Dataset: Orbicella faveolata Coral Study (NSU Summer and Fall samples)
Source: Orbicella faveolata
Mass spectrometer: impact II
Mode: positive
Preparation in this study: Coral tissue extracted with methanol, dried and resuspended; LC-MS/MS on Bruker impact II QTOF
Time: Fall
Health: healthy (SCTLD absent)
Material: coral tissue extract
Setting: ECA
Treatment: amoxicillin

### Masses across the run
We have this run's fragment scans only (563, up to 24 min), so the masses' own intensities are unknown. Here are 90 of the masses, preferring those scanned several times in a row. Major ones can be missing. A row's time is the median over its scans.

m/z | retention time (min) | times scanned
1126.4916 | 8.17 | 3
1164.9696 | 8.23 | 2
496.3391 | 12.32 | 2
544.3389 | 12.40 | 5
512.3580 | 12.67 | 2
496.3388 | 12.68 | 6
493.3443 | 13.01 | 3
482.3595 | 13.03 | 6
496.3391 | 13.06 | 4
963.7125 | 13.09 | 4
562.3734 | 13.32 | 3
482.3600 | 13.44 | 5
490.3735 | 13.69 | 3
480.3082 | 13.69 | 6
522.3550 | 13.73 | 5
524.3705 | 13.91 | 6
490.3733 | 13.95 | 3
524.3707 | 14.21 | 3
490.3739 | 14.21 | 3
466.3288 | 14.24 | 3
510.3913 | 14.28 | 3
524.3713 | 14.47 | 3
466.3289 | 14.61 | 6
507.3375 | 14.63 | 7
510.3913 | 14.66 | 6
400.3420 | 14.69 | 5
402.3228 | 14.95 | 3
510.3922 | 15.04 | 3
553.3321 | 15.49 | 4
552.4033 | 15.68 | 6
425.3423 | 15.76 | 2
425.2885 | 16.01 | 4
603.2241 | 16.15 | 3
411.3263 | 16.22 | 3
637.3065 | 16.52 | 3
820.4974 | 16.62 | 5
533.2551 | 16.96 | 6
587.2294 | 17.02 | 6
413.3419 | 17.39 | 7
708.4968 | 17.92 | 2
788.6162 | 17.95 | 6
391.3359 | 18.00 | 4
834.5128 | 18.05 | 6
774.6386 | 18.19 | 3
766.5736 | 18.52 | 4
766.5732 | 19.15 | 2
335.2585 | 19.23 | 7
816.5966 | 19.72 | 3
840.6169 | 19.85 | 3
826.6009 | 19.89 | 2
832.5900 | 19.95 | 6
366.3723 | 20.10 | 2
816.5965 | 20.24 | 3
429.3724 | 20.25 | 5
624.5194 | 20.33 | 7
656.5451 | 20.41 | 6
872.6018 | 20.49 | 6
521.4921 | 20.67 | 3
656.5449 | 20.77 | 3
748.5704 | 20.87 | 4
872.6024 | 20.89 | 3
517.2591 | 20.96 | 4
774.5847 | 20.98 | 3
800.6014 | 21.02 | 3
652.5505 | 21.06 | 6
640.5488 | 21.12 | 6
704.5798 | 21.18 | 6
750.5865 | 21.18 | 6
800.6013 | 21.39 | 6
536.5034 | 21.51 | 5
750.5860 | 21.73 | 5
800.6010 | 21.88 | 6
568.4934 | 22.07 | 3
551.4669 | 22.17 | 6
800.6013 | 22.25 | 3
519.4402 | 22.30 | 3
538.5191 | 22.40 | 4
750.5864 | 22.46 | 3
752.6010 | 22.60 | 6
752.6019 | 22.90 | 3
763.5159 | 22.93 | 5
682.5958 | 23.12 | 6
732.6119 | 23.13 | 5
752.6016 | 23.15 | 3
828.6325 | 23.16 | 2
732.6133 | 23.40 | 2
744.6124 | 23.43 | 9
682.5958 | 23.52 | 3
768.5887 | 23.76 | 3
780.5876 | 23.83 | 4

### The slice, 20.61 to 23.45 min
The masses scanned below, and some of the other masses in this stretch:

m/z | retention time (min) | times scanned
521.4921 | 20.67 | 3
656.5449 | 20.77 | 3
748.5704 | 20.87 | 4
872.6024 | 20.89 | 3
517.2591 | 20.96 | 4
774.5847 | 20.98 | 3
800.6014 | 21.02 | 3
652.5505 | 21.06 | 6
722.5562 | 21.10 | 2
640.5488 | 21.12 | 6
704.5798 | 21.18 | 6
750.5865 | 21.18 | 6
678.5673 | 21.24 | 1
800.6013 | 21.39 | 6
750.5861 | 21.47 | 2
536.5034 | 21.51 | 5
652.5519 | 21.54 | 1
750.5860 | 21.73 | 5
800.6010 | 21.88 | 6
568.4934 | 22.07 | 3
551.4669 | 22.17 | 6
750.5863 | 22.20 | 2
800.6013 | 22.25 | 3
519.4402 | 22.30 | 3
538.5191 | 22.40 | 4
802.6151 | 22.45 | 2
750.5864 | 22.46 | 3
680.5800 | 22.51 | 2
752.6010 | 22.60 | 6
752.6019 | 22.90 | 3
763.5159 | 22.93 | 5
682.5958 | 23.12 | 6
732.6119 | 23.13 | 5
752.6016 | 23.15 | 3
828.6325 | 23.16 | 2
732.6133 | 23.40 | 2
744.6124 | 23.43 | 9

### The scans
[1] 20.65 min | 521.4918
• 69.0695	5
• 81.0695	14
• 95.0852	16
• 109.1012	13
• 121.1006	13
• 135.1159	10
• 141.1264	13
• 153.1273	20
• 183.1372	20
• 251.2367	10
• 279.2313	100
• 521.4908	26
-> Formula candidates: C34H65O3+, score 0.88. Under C34H65O3+: peaks explained: 279.2313 C18H31O2+, 251.2367 C17H31O+, 183.1372 C11H19O2+, 153.1273 C10H17O+, 141.1264 C9H17O+, 135.1159 C10H15+, 121.1006 C9H13+, 109.1012 C8H13+, 95.0852 C7H11+, 81.0695 C6H9+, 69.0695 C5H9+.

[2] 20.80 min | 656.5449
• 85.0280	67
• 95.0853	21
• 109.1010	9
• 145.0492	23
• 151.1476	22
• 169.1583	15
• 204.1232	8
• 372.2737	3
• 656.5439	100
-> Small ions: 151.1476 C11H19+, 109.1010 C8H13+, 95.0853 C7H11+, 85.0280 C4H5O2+.

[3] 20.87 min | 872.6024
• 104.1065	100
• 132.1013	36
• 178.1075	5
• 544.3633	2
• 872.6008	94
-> Best ion formula, uncertain: C54H82NO8+.
Annotated peaks: 104.1065 C5H14NO+ | 132.1013 C6H14NO2+ | 178.1075 C7H16NO4+ | 872.6008 C54H82NO8+ (precursor)

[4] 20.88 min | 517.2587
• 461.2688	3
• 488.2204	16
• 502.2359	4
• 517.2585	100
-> Likely formula C33H32N4O2 ([M+H]+, ion C33H33N4O2+). (p = 0.78). Class: Tetrapyrroles and derivatives.
Chance of each structure for C33H32N4O2 [M+H]+: C=CC1=C(C)c2cc3[nH]c4c5c6[nH]c(cc7nc(cc1n2)C(C)=C7CC)c(C)c6C(=O)C5=C(O)CCC4C3C (39%) | something else (61%)
Annotated peaks: 461.2688 C31H33N4+ | 488.2204 C31H28N4O2+• | 502.2359 C32H30N4O2+• | 517.2585 C33H33N4O2+ (precursor)

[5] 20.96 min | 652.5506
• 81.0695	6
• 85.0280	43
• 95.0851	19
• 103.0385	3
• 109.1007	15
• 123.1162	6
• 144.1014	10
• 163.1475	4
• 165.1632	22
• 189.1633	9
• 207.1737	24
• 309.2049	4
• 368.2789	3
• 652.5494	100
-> Likely formula C39H74NO6 ([M]+, ion C39H74NO6+). A better scan would help confirm this. (p = 0.74).
Annotated peaks: 81.0695 C6H9+ | 85.0280 C4H5O2+ | 95.0851 C7H11+ | 103.0385 C4H7O3+ | 109.1007 C8H13+ | 123.1162 C9H15+ | 144.1014 C7H14NO2+ | 163.1475 C12H19+ | 165.1632 C12H21+ | 189.1633 C14H21+ | 207.1737 C14H23O+ | 309.2049 C18H29O4+ | 368.2789 C21H38NO4+ | 652.5494 C39H74NO6+ (precursor)

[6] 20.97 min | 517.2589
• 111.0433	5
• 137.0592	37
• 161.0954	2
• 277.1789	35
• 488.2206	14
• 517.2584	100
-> Likely formula C33H32N4O2 ([M+H]+, ion C33H33N4O2+). A better scan would help confirm this. (p = 0.72).
Chance of each structure for C33H32N4O2 [M+H]+: C=CC1=C(C)c2cc3[nH]c4c5c6[nH]c(cc7nc(cc1n2)C(C)=C7CC)c(C)c6C(=O)C5=C(O)CCC4C3C (28%) | something else (72%)
Annotated peaks: 111.0433 C6H7O2+ | 137.0592 C8H9O2+ | 161.0954 C11H13O+ | 277.1789 C15H23N3O2+• | 488.2206 C31H28N4O2+• | 517.2584 C33H33N4O2+ (precursor)

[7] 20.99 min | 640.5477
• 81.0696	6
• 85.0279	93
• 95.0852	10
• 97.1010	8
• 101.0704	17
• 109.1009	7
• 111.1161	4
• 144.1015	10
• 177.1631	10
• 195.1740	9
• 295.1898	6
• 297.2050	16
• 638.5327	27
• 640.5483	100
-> Formula candidates: C38H74NO6+, score 0.38. Small ions: 109.1009 C8H13+, 101.0704 C4H9N2O+, 97.1010 C7H13+, 95.0852 C7H11+, 85.0279 C4H5O2+, 81.0696 C6H9+.

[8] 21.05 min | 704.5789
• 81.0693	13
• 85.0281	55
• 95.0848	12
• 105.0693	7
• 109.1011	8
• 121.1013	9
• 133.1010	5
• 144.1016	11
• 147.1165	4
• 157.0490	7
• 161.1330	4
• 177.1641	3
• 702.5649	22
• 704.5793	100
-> Formula candidates: C43H78NO6+, score 0.24. Small ions: 161.1330 C12H17+, 147.1165 C11H15+, 133.1010 C10H13+, 121.1013 C9H13+, 109.1011 C8H13+, 105.0693 C8H9+, 95.0848 C7H11+, 85.0281 C4H5O2+, 81.0693 C6H9+.

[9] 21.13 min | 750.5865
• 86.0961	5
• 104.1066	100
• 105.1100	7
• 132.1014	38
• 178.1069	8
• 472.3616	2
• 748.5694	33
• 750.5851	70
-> Likely formula C44H79NO8 ([M+H]+, ion C44H80NO8+). (p = 0.84).
Annotated peaks: 86.0961 C5H12N+ | 104.1066 C5H14NO+ | 132.1014 C6H14NO2+ | 178.1069 C7H16NO4+ | 750.5851 C44H80NO8+ (precursor)

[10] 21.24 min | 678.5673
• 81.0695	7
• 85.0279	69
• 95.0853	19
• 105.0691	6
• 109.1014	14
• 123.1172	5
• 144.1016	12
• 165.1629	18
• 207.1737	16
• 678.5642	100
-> Likely formula C41H76NO6 ([M]+, ion C41H76NO6+). A better scan would help confirm this. (p = 0.74).
Annotated peaks: 81.0695 C6H9+ | 85.0279 C4H5O2+ | 95.0853 C7H11+ | 105.0691 C8H9+ | 109.1014 C8H13+ | 123.1172 C9H15+ | 144.1016 C7H14NO2+ | 165.1629 C12H21+ | 207.1737 C14H23O+ | 678.5642 C41H76NO6+ (precursor)

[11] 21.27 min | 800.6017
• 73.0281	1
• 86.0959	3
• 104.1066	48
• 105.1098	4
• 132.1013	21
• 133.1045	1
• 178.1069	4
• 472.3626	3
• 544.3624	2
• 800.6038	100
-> Best ion formula, uncertain: C48H82NO8+.
Annotated peaks: 86.0959 C5H12N+ | 104.1066 C5H14NO+ | 132.1013 C6H14NO2+ | 178.1069 C7H16NO4+ | 472.3626 C26H50NO6+ | 544.3624 C32H50NO6+ | 800.6038 C48H82NO8+ (precursor)

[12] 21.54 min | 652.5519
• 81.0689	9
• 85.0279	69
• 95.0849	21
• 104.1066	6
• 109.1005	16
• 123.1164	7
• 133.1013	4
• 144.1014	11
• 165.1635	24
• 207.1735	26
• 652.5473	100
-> Best ion formula, uncertain: C39H74NO6+. A better scan would help confirm this. (p = 0.70).
Annotated peaks: 81.0689 C6H9+ | 85.0279 C4H5O2+ | 95.0849 C7H11+ | 104.1066 C5H14NO+ | 109.1005 C8H13+ | 123.1164 C9H15+ | 133.1013 C10H13+ | 144.1014 C7H14NO2+ | 165.1635 C12H21+ | 207.1735 C14H23O+ | 652.5473 C39H74NO6+ (precursor)

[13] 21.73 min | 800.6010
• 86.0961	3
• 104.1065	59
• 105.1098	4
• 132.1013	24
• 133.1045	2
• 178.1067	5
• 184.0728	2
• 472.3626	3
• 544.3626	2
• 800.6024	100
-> Best ion formula, uncertain: C48H82NO8+.
Annotated peaks: 86.0961 C5H12N+ | 104.1065 C5H14NO+ | 132.1013 C6H14NO2+ | 178.1067 C7H16NO4+ | 472.3626 C26H50NO6+ | 800.6024 C48H82NO8+ (precursor)

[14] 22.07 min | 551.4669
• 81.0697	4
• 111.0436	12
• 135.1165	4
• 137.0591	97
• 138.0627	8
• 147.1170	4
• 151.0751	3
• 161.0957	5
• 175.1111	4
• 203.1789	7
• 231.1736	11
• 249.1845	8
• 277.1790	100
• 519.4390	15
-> Formula candidates: C34H63O5+, score 0.82. Under C34H63O5+: fragment formulas: 519.4390 C33H59O4+, 277.1790 C17H25O3+, 249.1845 C16H25O2+, 231.1736 C16H23O+, 203.1789 C15H23+, 175.1111 C12H15O+, 161.0957 C11H13O+, 137.0591 C8H9O2+, 111.0436 C6H7O2+. Losses from the precursor: CH4O to 519.4390.

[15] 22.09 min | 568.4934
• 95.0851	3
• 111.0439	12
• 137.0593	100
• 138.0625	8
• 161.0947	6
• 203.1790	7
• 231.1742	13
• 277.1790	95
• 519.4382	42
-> Formula candidates: C34H66NO5+, score 0.89. Under C34H66NO5+: fragment formulas: 519.4382 C33H59O4+, 277.1790 C17H25O3+, 231.1742 C16H23O+, 203.1790 C15H23+, 161.0947 C11H13O+, 137.0593 C8H9O2+, 111.0439 C6H7O2+.

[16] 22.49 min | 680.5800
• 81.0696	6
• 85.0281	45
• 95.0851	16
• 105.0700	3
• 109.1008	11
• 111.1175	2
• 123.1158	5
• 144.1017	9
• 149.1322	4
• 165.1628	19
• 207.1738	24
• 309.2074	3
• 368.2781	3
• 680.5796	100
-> Formula candidates: C41H78NO6+, score 0.75. Under C41H78NO6+: assigned ions: 368.2781 C21H38NO4+, 207.1738 C14H23O+, 165.1628 C12H21+, 149.1322 C11H17+, 123.1158 C9H15+, 111.1175 C8H15+, 109.1008 C8H13+, 105.0700 C8H9+, 95.0851 C7H11+, 85.0281 C4H5O2+, 81.0696 C6H9+.

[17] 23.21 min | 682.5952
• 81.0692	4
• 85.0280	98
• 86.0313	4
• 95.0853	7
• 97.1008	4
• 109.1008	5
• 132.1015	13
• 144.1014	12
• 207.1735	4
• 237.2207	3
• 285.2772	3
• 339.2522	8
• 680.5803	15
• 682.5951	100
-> Formula candidates: C41H80NO6+, score 0.55. Under C41H80NO6+: assigned product ions: 339.2522 C20H35O4+, 207.1735 C14H23O+, 109.1008 C8H13+, 95.0853 C7H11+, 85.0280 C4H5O2+, 81.0692 C6H9+.

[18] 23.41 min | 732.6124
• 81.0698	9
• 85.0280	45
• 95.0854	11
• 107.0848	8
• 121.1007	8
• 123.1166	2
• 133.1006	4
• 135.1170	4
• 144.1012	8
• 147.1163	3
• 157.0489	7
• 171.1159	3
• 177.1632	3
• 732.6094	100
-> Formula candidates: C45H82NO6+, score 0.73. Under C45H82NO6+: fragment formulas: 177.1632 C13H21+, 171.1159 C13H15+, 157.0489 C7H9O4+, 147.1163 C11H15+, 135.1170 C10H15+, 133.1006 C10H13+, 123.1166 C9H15+, 121.1007 C9H13+, 107.0848 C8H11+, 95.0854 C7H11+, 85.0280 C4H5O2+, 81.0698 C6H9+.

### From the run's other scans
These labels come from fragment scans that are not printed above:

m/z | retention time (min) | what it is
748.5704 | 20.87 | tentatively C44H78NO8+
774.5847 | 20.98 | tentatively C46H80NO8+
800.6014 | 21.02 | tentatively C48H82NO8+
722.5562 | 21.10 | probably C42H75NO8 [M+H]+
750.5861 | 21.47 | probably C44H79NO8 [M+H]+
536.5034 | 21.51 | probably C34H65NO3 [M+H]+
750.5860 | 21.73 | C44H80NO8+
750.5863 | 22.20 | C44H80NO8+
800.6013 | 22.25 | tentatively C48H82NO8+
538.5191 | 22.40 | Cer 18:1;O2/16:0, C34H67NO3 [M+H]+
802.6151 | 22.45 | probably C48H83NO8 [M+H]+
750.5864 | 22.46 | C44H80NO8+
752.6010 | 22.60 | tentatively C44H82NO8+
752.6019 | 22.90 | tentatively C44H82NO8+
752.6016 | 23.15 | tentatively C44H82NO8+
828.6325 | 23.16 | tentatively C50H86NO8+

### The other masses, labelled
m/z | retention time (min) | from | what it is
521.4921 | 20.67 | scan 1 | unknown
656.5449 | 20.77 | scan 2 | unknown
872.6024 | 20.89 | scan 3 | tentatively C54H82NO8+
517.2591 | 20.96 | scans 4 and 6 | probably C33H32N4O2 [M+H]+
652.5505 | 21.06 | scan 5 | probably C39H74NO6 [M]+
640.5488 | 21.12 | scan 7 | unknown
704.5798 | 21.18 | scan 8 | unknown
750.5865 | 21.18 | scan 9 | probably C44H79NO8 [M+H]+
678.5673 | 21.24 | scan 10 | probably C41H76NO6 [M]+
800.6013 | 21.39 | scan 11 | tentatively C48H82NO8+
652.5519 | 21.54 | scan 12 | tentatively C39H74NO6+
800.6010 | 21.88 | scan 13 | tentatively C48H82NO8+
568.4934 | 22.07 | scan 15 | unknown
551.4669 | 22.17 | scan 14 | unknown
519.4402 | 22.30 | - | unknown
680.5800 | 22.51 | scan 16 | unknown
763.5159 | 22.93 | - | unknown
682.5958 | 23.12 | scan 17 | unknown
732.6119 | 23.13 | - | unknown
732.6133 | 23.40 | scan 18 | unknown
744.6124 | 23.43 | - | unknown